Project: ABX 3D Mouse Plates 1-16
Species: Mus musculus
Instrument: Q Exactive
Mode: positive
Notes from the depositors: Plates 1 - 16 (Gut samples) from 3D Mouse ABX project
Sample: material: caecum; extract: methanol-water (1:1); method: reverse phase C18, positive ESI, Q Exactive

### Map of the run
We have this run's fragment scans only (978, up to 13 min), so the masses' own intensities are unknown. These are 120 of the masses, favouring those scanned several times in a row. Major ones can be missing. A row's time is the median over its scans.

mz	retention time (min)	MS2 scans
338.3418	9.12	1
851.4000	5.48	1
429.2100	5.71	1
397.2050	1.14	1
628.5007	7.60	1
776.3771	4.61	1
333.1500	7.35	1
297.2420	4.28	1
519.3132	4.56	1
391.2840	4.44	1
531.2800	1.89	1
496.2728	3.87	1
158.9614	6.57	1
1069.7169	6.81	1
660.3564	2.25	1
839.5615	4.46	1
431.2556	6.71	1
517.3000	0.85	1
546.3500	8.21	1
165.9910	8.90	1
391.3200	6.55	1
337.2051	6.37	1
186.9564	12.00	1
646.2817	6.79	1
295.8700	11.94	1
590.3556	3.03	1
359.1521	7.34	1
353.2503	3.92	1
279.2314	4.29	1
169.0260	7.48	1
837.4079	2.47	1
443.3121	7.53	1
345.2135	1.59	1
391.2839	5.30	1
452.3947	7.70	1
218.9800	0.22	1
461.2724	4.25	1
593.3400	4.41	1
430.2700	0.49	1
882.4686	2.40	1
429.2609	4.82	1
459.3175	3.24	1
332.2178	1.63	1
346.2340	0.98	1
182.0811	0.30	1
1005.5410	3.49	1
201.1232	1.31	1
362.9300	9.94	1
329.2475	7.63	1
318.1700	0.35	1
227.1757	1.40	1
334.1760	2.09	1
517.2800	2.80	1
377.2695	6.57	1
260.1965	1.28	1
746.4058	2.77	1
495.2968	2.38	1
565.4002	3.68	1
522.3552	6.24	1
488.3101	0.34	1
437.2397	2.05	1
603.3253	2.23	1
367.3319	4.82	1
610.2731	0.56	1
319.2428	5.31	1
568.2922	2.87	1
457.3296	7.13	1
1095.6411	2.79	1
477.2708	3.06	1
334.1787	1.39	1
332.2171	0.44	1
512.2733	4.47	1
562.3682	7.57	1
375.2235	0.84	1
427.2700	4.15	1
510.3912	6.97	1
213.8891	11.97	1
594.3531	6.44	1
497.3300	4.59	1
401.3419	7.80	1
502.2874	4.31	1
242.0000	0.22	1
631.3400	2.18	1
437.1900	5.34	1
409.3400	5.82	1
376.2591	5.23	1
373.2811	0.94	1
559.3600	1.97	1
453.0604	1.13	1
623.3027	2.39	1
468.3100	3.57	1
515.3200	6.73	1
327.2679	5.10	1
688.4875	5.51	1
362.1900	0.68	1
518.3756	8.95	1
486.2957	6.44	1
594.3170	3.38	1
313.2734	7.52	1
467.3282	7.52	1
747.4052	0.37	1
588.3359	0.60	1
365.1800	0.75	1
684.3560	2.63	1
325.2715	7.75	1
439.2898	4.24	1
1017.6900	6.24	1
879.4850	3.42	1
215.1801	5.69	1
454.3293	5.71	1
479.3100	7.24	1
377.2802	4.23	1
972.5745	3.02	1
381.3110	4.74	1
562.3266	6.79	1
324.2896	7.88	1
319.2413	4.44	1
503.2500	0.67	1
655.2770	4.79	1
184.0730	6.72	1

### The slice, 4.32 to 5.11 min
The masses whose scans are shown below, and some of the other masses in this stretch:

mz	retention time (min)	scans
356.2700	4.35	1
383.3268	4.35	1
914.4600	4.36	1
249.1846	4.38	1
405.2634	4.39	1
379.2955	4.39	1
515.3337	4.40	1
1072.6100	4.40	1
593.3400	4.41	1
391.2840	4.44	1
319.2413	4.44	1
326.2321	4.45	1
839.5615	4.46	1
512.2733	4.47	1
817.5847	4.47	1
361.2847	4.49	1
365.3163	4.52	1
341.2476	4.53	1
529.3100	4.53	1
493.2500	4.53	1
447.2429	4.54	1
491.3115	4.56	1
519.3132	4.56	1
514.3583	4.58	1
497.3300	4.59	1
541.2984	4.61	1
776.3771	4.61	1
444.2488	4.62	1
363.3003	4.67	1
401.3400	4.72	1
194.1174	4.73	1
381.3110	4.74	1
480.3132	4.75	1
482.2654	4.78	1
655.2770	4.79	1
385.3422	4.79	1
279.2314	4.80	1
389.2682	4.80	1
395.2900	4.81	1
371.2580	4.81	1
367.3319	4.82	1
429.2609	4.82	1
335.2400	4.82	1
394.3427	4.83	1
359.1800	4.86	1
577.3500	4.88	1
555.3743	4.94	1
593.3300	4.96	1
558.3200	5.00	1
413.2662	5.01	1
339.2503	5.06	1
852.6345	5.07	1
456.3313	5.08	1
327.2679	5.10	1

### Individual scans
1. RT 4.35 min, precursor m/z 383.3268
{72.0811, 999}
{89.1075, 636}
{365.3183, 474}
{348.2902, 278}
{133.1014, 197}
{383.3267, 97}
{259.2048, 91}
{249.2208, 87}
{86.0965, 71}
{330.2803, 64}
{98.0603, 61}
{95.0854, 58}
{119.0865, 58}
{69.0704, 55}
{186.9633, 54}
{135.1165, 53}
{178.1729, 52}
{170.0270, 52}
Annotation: Precursor loses H2O + NH3 to 348.2902. Tentatively the lipid FA 18:2;O2 amide of putrescine (C22H42N2O3, [M+H]+).

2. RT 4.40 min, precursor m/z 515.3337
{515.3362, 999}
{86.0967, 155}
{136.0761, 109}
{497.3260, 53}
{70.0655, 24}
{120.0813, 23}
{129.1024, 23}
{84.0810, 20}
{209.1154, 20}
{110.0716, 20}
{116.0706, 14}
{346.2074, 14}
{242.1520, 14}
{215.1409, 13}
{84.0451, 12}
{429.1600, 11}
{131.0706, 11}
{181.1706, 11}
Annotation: Low-mass fragments fit 136.0761 C8H10NO+, 129.1024 C6H13N2O+, 120.0813 C8H10N+, 86.0967 C5H12N+, 70.0655 C4H8N+. Candidate ion formulas, none certain: C27H43N6O4+ 0.19. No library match.

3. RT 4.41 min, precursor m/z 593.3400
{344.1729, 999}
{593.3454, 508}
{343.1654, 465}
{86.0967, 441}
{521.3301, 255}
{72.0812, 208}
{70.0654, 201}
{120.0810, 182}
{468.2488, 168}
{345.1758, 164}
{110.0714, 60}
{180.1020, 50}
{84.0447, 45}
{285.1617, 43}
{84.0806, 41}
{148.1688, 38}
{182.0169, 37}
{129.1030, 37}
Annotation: Low-mass fragments fit 120.0810 C8H10N+, 110.0714 C5H8N3+, 86.0967 C5H12N+, 72.0812 C4H10N+, 70.0654 C4H8N+. No confident formula. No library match.

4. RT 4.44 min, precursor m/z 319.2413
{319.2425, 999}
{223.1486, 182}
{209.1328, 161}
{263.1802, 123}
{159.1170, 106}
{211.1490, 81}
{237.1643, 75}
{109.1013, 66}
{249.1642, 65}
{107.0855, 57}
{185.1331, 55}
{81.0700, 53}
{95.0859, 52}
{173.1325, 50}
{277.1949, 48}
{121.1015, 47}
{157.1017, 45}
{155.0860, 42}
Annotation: Precursor loses C3H6 to 277.1949, C4H8 to 263.1802. Tentative composition C24H31+. This scan alone may not settle the call.

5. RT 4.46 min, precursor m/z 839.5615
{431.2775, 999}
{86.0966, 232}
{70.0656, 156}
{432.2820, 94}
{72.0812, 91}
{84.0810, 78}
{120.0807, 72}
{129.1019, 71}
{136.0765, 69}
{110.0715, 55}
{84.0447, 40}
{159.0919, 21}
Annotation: Low-mass fragments fit 120.0807 C8H10N+, 86.0966 C5H12N+, 84.0810 C5H10N+, 72.0812 C4H10N+, 70.0656 C4H8N+. No confident formula. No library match.

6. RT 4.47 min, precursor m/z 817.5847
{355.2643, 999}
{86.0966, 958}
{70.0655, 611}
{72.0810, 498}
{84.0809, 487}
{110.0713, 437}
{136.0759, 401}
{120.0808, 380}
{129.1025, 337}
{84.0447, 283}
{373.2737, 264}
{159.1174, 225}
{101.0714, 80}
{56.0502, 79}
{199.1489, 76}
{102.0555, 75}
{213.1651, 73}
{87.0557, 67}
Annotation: Low-mass fragments fit 110.0713 C5H8N3+, 86.0966 C5H12N+, 84.0809 C5H10N+, 72.0810 C4H10N+, 70.0655 C4H8N+. No confident formula. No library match.

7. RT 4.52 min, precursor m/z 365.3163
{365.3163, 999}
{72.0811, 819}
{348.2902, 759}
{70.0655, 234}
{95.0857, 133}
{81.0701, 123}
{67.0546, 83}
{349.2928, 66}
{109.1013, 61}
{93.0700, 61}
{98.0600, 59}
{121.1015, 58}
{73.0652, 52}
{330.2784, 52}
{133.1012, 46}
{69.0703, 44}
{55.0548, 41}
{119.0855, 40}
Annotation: Precursor loses NH3 to 348.2902. Assigned product ions: 348.2902 C22H38NO2+, 95.0857 C7H11+, 81.0701 C6H9+, 72.0811 C4H10N+, 70.0655 C4H8N+, 67.0546 C5H7+. Tentatively the lipid FA 18:3;O amide of putrescine (C22H40N2O2, [M+H]+).

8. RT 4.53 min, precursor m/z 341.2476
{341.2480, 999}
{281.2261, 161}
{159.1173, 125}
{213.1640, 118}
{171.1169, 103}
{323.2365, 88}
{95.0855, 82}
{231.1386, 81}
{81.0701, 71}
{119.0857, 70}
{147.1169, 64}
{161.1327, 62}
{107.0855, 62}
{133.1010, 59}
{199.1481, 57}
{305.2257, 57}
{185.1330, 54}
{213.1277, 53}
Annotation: Precursor loses H2O to 323.2365, C2H4O2 to 281.2261. Low-mass fragments fit 171.1169 C13H15+, 159.1173 C12H15+, 119.0857 C9H11+, 95.0855 C7H11+, 81.0701 C6H9+. No confident formula. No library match.

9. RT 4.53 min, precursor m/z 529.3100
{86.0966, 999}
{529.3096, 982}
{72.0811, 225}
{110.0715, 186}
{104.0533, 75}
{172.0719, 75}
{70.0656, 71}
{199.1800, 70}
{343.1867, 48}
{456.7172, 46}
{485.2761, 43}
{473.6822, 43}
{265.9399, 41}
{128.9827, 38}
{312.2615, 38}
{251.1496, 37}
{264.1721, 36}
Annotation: Low-mass fragments fit 172.0719 C6H10N3O3+, 110.0715 C5H8N3+, 86.0966 C5H12N+, 72.0811 C4H10N+, 70.0656 C4H8N+. No confident formula. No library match.

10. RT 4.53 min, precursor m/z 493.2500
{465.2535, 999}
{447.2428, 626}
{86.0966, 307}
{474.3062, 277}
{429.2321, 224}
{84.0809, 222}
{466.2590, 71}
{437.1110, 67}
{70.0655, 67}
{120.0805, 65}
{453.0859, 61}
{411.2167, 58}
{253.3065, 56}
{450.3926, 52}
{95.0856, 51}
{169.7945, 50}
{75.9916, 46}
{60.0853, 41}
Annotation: Low-mass fragments fit 120.0805 C8H10N+, 95.0856 C7H11+, 86.0966 C5H12N+, 84.0809 C5H10N+, 70.0655 C4H8N+. Candidate ion formulas, none certain: C32H33N2O3+ 0.48. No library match.

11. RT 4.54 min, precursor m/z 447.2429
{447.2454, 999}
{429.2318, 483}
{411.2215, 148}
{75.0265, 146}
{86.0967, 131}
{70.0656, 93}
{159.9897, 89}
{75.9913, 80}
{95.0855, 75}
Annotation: Precursor loses H2O to 429.2318, 2 H2O to 411.2215. Low-mass fragments fit 95.0855 C7H11+, 86.0967 C5H12N+, 70.0656 C4H8N+. Candidate ion formulas, none certain: C23H35N4O3S+ 0.12. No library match.

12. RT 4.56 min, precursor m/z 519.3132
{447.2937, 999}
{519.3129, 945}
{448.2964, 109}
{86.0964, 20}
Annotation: Tentatively CCCCCCCOCCOCCOCCOCCOCCOCCOCCOCCC(=O)O (C24H48O10, [M+Na]+).
Chance of each structure for C24H48O10 [M+Na]+:
  CCCCCCCOCCOCCOCCOCCOCCOCCOCCOCCC(=O)O 62%
  none of these 38%

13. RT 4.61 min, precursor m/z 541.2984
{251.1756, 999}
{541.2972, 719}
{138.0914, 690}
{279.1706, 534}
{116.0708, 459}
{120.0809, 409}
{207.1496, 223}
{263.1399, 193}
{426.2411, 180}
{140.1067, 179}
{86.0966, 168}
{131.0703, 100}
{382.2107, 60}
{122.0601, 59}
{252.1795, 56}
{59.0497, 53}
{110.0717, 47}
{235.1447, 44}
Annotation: Low-mass fragments fit 138.0914 C8H12NO+, 131.0703 C6H11O3+, 120.0809 C8H10N+, 116.0708 C5H10NO2+, 86.0966 C5H12N+. No confident formula. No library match.

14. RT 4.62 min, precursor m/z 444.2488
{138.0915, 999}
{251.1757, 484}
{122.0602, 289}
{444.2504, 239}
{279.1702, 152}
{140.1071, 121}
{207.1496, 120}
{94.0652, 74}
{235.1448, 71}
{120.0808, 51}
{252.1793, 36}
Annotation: Candidate ion formulas, none certain: C24H34N3O5+ 0.79. If right, neutral C24H33N3O5, [M+H]+. If C24H34N3O5+: peaks explained: 279.1702 C15H23N2O3+, 251.1757 C14H23N2O2+, 207.1496 C12H19N2O+, 140.1071 C8H14NO+, 138.0915 C8H12NO+, 122.0602 C7H8NO+. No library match.

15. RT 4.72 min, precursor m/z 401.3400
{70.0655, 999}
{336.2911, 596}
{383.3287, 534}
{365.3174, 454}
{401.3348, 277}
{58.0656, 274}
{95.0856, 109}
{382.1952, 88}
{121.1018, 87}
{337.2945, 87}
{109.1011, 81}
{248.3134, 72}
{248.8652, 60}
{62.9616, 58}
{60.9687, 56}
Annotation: Precursor loses H2O to 383.3287. Low-mass fragments fit 121.1018 C9H13+, 109.1011 C8H13+, 95.0856 C7H11+, 70.0655 C4H8N+, 58.0656 C3H8N+. No confident formula. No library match.

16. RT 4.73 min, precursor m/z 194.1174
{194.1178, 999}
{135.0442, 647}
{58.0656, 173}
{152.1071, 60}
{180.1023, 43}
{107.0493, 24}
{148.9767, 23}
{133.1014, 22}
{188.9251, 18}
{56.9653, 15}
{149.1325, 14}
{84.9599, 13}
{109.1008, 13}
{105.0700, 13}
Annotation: Precursor loses C3H9N to 135.0442. Fragments: 180.1023 C10H14NO2+, 152.1071 C9H14NO+, 135.0442 C8H7O2+, 58.0656 C3H8N+. Tentatively (4-carboxyphenyl)methyl-trimethylazanium, C[N+](C)(C)Cc1ccc(C(=O)O)cc1 (C11H16NO2, [M]+).
Chance of each structure for C11H16NO2 [M]+:
  (4-carboxyphenyl)methyl-trimethylazanium, C[N+](C)(C)Cc1ccc(C(=O)O)cc1 56%
  (3-carboxyphenyl)methyl-trimethylazanium, C[N+](C)(C)Cc1cccc(C(=O)O)c1 6%
  none of these 38%

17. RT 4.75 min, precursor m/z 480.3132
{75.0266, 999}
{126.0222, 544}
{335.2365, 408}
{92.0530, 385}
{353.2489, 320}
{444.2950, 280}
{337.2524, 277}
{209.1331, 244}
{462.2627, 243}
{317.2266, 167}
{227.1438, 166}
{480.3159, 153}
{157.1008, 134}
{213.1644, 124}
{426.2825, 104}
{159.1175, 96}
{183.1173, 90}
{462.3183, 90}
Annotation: Precursor loses 3 H2O to 426.2825. Fragments: 335.2365 C24H31O+, 126.0222 C2H8NO3S+, 75.0266 C3H7S+. C27H46NO4S+; most likely C27H45NO4S as [M+H]+. No structure assigned. Class: Steroids and steroid derivatives.
Chance of each structure for C27H45NO4S [M+H]+:
  CSCCNC(=O)CCC(C)C1CCC2C3C(O)CC4CC(O)CCC4(C)C3CC(=O)C12C (in silico) 22%
  none of these 78%

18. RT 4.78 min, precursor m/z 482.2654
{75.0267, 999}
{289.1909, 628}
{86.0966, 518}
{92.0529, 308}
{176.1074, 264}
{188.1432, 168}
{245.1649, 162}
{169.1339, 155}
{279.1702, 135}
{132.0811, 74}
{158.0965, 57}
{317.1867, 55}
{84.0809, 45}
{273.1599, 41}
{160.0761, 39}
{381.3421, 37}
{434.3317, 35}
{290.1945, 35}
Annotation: Low-mass fragments fit 169.1339 C9H17N2O+, 158.0965 C11H12N+, 132.0811 C9H10N+, 86.0966 C5H12N+. No confident formula. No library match.

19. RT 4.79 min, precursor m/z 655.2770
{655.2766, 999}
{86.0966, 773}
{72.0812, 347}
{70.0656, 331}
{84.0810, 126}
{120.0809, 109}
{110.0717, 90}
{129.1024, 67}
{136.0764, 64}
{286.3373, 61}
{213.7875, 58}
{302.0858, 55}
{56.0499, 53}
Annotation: Tentative composition C36H39N4O8+. This scan alone may not settle the call.

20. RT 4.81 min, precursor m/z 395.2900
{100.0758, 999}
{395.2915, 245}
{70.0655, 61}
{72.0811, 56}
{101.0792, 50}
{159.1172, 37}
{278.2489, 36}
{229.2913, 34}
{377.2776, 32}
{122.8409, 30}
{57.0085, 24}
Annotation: Tentative composition C22H39N2O4+. This scan alone may not settle the call.

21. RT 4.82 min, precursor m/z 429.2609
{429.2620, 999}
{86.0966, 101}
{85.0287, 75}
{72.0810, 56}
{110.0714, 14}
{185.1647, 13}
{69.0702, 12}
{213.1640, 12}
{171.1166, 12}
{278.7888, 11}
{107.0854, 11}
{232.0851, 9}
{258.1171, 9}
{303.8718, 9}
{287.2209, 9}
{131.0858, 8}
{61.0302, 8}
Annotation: Low-mass fragments fit 110.0714 C5H8N3+, 86.0966 C5H12N+, 85.0287 C4H5O2+, 72.0810 C4H10N+, 69.0702 C5H9+. Candidate ion formulas, none certain: C22H33N6O3+ 0.16. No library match.

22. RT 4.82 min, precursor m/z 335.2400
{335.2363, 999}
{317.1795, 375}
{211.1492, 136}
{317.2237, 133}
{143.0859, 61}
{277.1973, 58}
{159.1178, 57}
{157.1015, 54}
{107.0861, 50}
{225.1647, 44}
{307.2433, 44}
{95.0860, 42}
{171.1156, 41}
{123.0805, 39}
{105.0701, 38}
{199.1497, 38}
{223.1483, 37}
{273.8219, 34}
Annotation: Low-mass fragments fit 123.0805 C8H11O+, 107.0861 C8H11+, 105.0701 C8H9+, 95.0860 C7H11+. No confident formula. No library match.

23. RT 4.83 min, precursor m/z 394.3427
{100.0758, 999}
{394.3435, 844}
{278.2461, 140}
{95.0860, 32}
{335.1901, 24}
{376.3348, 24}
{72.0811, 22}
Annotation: C23H44N3O2+; most likely C23H43N3O2 as [M+H]+. No structure assigned. This scan alone may not settle the call.
Chance of each structure for C23H43N3O2 [M+H]+:
  CCCCCC=CCC=CCCCC(=O)NCCCCNCCCNC(C)=O (in silico) 13%
  none of these 87%

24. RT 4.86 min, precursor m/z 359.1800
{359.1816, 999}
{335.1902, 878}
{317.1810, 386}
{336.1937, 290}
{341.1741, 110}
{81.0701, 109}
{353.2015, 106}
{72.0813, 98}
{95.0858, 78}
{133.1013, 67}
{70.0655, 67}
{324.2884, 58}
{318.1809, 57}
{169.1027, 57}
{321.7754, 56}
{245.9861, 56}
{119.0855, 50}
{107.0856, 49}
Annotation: Low-mass fragments fit 133.1013 C10H13+, 95.0858 C7H11+, 81.0701 C6H9+, 72.0813 C4H10N+, 70.0655 C4H8N+. No confident formula. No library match.

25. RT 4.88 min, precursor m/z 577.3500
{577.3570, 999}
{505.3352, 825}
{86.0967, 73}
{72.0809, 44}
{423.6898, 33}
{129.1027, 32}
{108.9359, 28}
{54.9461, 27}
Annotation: Low-mass fragments fit 86.0967 C5H12N+, 72.0809 C4H10N+. No confident formula. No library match.

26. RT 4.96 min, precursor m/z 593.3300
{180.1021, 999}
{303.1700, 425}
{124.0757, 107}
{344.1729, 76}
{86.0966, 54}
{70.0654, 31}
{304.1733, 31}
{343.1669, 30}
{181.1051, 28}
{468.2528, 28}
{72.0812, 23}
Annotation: Tentative composition C27H54KO11+. This ion alone may not settle the call. Some main peaks are unassigned, so the spectrum may be mixed.

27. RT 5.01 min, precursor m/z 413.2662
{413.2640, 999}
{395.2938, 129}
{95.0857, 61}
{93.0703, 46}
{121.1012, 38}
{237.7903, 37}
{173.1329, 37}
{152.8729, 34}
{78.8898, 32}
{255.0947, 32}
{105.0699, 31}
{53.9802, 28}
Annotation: Low-mass fragments fit 173.1329 C13H17+, 121.1012 C9H13+, 105.0699 C8H9+, 95.0857 C7H11+, 93.0703 C7H9+. No confident formula. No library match.

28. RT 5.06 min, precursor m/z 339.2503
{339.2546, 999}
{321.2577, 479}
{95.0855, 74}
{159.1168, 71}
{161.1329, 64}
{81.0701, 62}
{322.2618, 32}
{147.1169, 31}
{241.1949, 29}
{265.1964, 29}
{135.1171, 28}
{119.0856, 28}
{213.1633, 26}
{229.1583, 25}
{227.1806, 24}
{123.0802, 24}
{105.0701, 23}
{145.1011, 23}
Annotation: Low-mass fragments fit 135.1171 C10H15+, 119.0856 C9H11+, 95.0855 C7H11+, 81.0701 C6H9+. No confident formula. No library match.

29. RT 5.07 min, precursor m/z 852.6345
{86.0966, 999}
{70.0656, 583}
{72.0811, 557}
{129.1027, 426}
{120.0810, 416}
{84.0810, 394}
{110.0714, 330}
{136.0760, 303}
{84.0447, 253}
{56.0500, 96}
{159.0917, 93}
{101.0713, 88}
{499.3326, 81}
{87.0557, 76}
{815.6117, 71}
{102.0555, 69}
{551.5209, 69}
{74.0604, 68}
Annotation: Low-mass fragments fit 129.1027 C6H13N2O+, 120.0810 C8H10N+, 86.0966 C5H12N+, 72.0811 C4H10N+, 70.0656 C4H8N+. No confident formula. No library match.

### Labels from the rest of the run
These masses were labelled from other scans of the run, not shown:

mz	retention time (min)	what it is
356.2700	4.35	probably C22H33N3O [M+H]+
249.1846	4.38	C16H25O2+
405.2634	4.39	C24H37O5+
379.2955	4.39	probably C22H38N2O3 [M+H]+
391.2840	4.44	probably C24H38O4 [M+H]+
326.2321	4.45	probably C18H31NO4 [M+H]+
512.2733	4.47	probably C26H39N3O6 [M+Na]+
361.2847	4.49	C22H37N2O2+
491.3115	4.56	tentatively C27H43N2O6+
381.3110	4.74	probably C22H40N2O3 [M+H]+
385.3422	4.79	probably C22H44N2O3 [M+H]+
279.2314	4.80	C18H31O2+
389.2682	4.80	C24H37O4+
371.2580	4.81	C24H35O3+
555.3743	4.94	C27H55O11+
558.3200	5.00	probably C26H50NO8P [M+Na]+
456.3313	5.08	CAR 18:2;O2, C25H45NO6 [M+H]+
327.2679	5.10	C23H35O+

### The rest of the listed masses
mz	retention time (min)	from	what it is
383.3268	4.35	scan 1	tentatively FA 18:2;O2 amide of putrescine, C22H42N2O3 [M+H]+
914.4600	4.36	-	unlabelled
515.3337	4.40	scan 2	unlabelled
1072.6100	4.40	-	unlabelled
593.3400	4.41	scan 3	unlabelled
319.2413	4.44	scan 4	tentatively C24H31+
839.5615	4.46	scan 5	unlabelled
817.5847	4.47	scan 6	unlabelled
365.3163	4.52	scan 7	tentatively FA 18:3;O amide of putrescine, C22H40N2O2 [M+H]+
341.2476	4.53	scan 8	unlabelled
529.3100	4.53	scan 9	unlabelled
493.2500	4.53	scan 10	unlabelled
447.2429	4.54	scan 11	unlabelled
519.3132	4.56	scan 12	tentatively CCCCCCCOCCOCCOCCOCCOCCOCCOCCOCCC(=O)O, C24H48O10 [M+Na]+, usually a lab contaminant
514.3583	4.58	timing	probably [M+NH4]+ of the molecule that gives 519.3132 (tentatively CCCCCCCOCCOCCOCCOCCOCCOCCOCCOCCC(=O)O), usually a lab contaminant
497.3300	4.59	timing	probably [M+H]+ of the molecule that gives 519.3132 (tentatively CCCCCCCOCCOCCOCCOCCOCCOCCOCCOCCC(=O)O), usually a lab contaminant
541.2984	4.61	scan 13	unlabelled
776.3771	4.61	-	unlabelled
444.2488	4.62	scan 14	unlabelled
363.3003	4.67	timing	probably [M+H-H2O]+ of the molecule that gives 381.3110 (C22H40N2O3)
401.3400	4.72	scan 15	unlabelled
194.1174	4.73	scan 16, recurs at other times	tentatively (4-carboxyphenyl)methyl-trimethylazanium, C11H16NO2 [M]+, usually a lab contaminant (perhaps background, or a peak's tail)
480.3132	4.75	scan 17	probably C27H45NO4S [M+H]+
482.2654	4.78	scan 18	unlabelled
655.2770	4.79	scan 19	tentatively C36H39N4O8+
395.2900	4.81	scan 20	tentatively C22H39N2O4+
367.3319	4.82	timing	probably [M+H-H2O]+ of the molecule that gives 385.3422 (C22H44N2O3)
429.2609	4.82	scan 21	unlabelled
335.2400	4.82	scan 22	unlabelled
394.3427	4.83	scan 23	probably C23H43N3O2 [M+H]+
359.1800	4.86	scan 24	unlabelled
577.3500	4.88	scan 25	unlabelled
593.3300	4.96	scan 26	tentatively C27H54KO11+ (the spectrum may be mixed)
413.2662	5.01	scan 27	unlabelled
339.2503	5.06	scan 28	unlabelled
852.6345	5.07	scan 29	unlabelled

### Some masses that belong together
- At 4.56 min, 3 masses probably come from one molecule, tentatively CCCCCCCOCCOCCOCCOCCOCCOCCOCCOCCC(=O)O (C24H48O10), usually a lab contaminant: 519.3132 [M+Na]+, 497.3300 [M+H]+ and 514.3583 [M+NH4]+.
- At 4.74 min, 2 masses probably come from one molecule, C22H40N2O3: 381.3110 [M+H]+ and 363.3003 [M+H-H2O]+.
- At 4.79 min, 2 masses probably come from one molecule, C22H44N2O3: 385.3422 [M+H]+ and 367.3319 [M+H-H2O]+.